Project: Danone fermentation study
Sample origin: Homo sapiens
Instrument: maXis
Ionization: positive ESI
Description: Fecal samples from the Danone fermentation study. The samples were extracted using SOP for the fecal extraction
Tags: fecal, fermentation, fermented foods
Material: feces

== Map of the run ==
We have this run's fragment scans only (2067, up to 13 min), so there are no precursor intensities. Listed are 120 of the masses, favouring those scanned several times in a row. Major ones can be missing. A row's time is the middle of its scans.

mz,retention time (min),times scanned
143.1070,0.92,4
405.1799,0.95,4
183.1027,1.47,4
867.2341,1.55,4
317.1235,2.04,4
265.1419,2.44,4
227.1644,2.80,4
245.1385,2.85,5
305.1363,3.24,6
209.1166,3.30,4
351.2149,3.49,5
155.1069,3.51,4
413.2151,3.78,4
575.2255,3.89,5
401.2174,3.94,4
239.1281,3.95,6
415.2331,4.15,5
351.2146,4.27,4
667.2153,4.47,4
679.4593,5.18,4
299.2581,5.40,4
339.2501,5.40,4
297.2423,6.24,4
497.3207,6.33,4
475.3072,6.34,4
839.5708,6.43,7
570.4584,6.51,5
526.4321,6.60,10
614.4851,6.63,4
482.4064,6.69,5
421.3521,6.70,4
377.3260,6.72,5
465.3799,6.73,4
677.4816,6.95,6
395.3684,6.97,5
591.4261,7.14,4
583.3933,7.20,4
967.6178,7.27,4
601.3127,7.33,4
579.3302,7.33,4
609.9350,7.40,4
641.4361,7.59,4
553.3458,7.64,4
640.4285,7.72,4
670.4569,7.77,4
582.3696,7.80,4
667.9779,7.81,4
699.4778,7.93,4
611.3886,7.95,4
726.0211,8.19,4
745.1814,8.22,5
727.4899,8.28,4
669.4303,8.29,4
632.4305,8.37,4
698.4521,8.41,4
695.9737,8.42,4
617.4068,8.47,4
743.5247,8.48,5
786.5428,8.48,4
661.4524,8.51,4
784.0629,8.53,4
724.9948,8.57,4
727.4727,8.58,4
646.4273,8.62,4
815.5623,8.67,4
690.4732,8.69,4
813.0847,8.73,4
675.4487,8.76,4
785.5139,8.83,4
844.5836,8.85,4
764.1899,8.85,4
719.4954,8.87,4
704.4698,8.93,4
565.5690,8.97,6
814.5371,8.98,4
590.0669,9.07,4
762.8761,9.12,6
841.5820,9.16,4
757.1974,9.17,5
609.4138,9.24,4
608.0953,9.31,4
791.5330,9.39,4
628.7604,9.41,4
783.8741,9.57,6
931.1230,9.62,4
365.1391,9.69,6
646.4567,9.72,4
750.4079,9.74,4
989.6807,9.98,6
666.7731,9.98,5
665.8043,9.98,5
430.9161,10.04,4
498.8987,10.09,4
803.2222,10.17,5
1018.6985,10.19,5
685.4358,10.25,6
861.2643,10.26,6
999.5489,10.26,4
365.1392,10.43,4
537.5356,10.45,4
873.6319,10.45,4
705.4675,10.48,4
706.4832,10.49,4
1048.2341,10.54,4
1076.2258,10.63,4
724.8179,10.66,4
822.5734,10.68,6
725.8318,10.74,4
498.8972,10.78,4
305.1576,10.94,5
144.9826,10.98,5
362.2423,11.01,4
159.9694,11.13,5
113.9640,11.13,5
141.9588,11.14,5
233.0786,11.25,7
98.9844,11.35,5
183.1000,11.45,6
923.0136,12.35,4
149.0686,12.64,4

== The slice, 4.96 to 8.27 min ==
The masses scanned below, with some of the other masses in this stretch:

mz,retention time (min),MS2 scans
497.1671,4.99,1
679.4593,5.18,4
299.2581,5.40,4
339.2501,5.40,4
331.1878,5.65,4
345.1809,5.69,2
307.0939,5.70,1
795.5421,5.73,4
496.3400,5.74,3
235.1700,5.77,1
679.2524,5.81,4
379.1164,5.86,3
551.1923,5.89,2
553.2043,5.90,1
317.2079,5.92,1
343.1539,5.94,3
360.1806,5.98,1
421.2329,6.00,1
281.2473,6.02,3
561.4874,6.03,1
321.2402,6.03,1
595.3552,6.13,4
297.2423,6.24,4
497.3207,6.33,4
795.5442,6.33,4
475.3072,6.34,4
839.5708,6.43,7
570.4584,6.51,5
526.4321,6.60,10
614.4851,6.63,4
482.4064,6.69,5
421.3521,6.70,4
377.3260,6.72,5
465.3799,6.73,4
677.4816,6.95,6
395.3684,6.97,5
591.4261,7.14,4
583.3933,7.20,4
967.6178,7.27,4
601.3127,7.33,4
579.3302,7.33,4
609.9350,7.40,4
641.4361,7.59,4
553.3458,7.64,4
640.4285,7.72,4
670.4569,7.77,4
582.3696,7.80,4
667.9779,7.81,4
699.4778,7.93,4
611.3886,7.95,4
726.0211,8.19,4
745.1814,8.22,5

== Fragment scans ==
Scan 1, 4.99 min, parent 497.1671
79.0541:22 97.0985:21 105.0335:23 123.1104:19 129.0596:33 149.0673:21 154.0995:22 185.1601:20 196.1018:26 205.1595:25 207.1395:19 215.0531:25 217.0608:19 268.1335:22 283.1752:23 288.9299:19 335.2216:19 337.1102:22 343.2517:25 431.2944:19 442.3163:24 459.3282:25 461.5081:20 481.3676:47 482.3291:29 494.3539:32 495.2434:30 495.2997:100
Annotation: By mass alone: 79.0541 C6H7+.

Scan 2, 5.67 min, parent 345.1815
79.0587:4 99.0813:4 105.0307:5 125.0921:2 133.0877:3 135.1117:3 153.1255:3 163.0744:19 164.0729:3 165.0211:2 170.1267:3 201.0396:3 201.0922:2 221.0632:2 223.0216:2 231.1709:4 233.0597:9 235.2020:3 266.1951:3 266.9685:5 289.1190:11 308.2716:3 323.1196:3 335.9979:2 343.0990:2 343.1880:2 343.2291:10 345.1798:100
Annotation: Tentative composition C19H25N2O4+. This scan alone may not settle the call.

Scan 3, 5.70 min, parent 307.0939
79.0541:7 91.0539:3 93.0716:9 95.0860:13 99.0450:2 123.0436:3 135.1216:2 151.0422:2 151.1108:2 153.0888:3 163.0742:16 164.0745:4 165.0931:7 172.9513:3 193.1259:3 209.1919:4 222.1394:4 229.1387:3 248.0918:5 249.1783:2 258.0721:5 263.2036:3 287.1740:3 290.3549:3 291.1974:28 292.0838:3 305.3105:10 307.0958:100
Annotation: Tentative composition C17H16NaO4+.

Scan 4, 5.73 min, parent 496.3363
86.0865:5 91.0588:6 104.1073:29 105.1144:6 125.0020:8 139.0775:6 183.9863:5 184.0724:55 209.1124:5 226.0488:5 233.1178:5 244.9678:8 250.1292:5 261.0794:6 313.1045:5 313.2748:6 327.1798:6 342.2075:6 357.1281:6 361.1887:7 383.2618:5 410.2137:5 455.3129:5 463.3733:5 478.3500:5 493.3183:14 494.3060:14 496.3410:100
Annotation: Ion formula C24H51NO7P+; adduct and structure open. This scan alone may not settle the call.
Peak assignments: 496.3410 C24H51NO7P+ precursor; 455.3129 C22H48O7P+; 313.2748 C19H37O3+; 233.1178 C14H17O3+; 184.0724 C5H15NO4P+; 104.1073 C5H14NO+

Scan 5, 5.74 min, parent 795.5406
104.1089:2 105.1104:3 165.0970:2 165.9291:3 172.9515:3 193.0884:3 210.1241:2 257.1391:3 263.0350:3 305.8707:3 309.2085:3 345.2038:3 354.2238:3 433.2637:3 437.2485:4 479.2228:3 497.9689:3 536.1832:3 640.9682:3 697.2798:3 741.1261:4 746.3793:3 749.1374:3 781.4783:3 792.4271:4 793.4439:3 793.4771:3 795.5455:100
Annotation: Tentative composition C39H80NaO14+. This ion alone may not settle the call.

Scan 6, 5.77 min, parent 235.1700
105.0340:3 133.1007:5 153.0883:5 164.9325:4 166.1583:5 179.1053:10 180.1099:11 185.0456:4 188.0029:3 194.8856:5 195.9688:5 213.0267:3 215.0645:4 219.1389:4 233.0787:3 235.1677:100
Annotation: Ion formula C15H23O2+; adduct and structure open. This scan alone may not settle the call.

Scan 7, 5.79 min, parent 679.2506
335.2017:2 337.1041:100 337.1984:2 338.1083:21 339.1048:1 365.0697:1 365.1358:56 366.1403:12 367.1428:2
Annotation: Tentative composition C38H40NaO10+. This ion alone may not settle the call.
Peak assignments: 337.1041 C18H18NaO5+

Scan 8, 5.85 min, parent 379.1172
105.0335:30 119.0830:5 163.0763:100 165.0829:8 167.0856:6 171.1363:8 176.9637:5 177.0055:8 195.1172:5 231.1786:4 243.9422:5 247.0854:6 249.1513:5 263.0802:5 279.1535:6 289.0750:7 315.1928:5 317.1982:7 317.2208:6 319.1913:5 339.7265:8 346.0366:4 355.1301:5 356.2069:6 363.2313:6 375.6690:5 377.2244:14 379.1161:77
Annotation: Tentative composition C20H20NaO6+. This scan alone may not settle the call.

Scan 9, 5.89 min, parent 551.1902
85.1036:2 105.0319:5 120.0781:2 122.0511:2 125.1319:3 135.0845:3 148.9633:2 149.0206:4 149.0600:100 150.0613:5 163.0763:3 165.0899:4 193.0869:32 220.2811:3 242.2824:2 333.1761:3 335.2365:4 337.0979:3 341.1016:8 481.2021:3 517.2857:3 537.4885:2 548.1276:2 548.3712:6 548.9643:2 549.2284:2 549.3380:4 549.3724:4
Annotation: C30H31O10+; most likely C30H30O10 as [M+H]+. No structure assigned. This scan alone may not settle the call.
Ranked candidates for C30H30O10 [M+H]+: O=C(OCCOCCOC(=O)c1ccccc1C(=O)OCCOCCOC(=O)c1ccccc1)c1ccccc1 (in silico) 14%; none of these 86%
Peak assignments: 341.1016 C19H17O6+; 165.0899 C10H13O2+; 149.0600 C9H9O2+

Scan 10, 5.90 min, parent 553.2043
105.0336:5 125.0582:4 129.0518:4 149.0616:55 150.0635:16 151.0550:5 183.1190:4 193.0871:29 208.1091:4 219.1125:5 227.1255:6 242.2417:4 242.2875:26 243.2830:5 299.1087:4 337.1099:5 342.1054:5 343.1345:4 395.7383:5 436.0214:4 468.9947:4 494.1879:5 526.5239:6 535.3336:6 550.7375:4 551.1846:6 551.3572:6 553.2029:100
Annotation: Tentative composition C28H34NaO10+. This scan alone may not settle the call.

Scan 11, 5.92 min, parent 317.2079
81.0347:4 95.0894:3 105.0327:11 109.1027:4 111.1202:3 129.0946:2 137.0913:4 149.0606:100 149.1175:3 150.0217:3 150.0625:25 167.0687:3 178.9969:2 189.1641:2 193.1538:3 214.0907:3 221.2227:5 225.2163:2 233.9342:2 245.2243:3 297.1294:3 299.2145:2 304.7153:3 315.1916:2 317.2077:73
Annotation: Tentative composition C18H30NaO3+. This scan alone may not settle the call.

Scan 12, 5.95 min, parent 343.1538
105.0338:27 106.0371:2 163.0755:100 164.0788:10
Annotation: Likely Di(propylene glycol) dibenzoate, CC(COCC(C)OC(=O)c1ccccc1)OC(=O)c1ccccc1 or a close isomer (C20H22O5, [M+H]+). Class: Benzene and substituted derivatives.
Ranked candidates for C20H22O5 [M+H]+: Di(propylene glycol) dibenzoate, CC(COCC(C)OC(=O)c1ccccc1)OC(=O)c1ccccc1 34%; 2-(2-benzoyloxypropoxy)propyl benzoate, CC(COC(=O)c1ccccc1)OCC(C)OC(=O)c1ccccc1 11%; 3-(3-benzoyloxypropoxy)propyl benzoate, O=C(OCCCOCCCOC(=O)c1ccccc1)c1ccccc1 10%; 2-(1-benzoyloxypropan-2-yloxy)propyl benzoate, CC(COC(=O)c1ccccc1)OC(C)COC(=O)c1ccccc1 9%; none of these 36%
Peak assignments: 163.0755 C10H11O2+; 105.0338 C7H5O+

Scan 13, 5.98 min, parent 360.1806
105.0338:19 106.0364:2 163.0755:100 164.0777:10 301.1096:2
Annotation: Comes out with scan 12, and the two masses fit one molecule, C20H22O5, as [M+H]+ there and [M+NH4]+ here. Tentatively Di(propylene glycol) dibenzoate, CC(COCC(C)OC(=O)c1ccccc1)OC(=O)c1ccccc1 (C20H22O5, [M+NH4]+). Class: Benzene and substituted derivatives.
Ranked candidates for C20H22O5 [M+NH4]+: Di(propylene glycol) dibenzoate, CC(COCC(C)OC(=O)c1ccccc1)OC(=O)c1ccccc1 51%; 2-(2-benzoyloxypropoxy)propyl benzoate, CC(COC(=O)c1ccccc1)OCC(C)OC(=O)c1ccccc1 14%; 2-(1-benzoyloxypropan-2-yloxy)propyl benzoate, CC(COC(=O)c1ccccc1)OC(C)COC(=O)c1ccccc1 6%; 3-(3-benzoyloxypropoxy)propyl benzoate, O=C(OCCCOCCCOC(=O)c1ccccc1)c1ccccc1 4%; none of these 25%
Peak assignments: 163.0755 C10H11O2+; 105.0338 C7H5O+

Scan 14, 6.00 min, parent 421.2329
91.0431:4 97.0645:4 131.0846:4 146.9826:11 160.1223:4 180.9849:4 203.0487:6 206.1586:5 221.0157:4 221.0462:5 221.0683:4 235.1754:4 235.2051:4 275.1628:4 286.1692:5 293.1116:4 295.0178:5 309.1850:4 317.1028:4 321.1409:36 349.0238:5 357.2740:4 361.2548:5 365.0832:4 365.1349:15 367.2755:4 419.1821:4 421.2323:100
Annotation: Tentative composition C18H39NaO7P+.

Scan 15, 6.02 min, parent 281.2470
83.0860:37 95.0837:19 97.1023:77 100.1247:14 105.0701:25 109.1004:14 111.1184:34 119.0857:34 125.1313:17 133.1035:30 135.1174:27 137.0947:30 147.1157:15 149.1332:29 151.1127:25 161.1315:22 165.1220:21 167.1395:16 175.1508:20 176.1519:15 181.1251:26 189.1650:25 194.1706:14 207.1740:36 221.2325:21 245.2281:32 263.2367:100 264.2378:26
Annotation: Ion formula C18H33O2+; adduct and structure open. This scan alone may not settle the call.

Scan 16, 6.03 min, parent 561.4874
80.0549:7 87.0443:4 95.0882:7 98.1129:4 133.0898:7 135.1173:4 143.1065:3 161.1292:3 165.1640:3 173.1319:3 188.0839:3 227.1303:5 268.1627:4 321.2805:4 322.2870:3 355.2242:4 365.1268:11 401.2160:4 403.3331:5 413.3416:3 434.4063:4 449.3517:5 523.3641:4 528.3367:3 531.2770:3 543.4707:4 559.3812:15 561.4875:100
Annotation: Tentative composition C36H65O4+. This scan alone may not settle the call.

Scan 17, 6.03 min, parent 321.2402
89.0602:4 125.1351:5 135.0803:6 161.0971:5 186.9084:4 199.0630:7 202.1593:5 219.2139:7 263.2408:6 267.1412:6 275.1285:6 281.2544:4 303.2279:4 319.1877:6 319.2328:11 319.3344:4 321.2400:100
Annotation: Tentative composition C18H34NaO3+. This scan alone may not settle the call.

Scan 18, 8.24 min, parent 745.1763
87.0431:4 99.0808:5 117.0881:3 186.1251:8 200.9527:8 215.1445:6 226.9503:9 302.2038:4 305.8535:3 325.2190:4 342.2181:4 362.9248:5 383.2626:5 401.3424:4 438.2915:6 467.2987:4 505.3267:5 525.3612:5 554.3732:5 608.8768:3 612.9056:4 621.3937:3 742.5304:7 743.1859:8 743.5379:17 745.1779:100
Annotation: By mass alone: 99.0808 C6H11O+, 87.0431 C4H7O2+.

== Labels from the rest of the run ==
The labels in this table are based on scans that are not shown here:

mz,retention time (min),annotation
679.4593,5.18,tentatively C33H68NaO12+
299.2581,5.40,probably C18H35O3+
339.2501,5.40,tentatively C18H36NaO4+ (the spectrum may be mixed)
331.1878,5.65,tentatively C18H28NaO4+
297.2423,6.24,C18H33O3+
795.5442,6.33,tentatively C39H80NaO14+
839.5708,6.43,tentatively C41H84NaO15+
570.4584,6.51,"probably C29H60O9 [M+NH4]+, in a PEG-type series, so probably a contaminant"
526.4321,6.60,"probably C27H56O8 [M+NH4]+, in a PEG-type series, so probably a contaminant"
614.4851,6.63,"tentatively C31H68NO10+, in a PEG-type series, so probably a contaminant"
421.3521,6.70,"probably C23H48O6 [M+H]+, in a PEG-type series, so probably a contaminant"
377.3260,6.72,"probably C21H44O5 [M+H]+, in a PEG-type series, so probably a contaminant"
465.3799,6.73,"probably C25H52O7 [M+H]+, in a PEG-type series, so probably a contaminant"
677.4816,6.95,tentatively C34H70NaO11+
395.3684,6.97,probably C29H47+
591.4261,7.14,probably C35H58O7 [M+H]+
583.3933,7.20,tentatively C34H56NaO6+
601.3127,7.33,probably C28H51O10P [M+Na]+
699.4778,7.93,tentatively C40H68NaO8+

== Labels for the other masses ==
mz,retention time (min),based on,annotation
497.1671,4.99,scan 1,not assigned
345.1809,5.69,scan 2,tentatively C19H25N2O4+
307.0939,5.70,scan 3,tentatively C17H16NaO4+
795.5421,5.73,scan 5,tentatively C39H80NaO14+
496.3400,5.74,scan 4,probably C24H51NO7P+
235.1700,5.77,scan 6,probably C15H23O2+
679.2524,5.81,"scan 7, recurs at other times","tentatively C38H40NaO10+ (perhaps background, or a peak's tail)"
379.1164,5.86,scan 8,tentatively C20H20NaO6+
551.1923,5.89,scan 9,probably C30H30O10 [M+H]+
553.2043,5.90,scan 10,tentatively C28H34NaO10+
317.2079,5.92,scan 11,tentatively C18H30NaO3+
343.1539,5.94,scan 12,"likely Di(propylene glycol) dibenzoate or an isomer, C20H22O5 [M+H]+, usually a lab contaminant"
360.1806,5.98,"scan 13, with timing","probably [M+NH4]+ of the molecule that gives 343.1539 (likely Di(propylene glycol) dibenzoate or an isomer), usually a lab contaminant"
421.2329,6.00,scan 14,tentatively C18H39NaO7P+
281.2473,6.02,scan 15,probably C18H33O2+
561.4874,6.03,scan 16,tentatively C36H65O4+
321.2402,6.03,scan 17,tentatively C18H34NaO3+
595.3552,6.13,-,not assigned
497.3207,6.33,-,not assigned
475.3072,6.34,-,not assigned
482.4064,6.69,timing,"probably [M+NH4]+ of the molecule that gives 465.3799 (C25H52O7), in a PEG-type series, so probably a contaminant"
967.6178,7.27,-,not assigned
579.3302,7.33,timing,probably [M+H]+ of the molecule that gives 601.3127 (C28H51O10P)
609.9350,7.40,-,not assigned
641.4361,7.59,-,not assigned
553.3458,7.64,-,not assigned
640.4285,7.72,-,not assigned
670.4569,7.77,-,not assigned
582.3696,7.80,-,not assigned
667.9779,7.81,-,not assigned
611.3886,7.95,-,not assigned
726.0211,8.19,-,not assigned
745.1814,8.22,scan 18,not assigned

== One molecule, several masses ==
- At 5.94 min, 2 masses probably come from one molecule, likely Di(propylene glycol) dibenzoate or an isomer (C20H22O5), usually a lab contaminant: 343.1539 [M+H]+ and 360.1806 [M+NH4]+.
- At 6.73 min, 2 masses probably come from one molecule, C25H52O7, in a PEG-type series, so probably a contaminant: 465.3799 [M+H]+ and 482.4064 [M+NH4]+.
- At 7.33 min, 2 masses probably come from one molecule, C28H51O10P: 601.3127 [M+Na]+ and 579.3302 [M+H]+.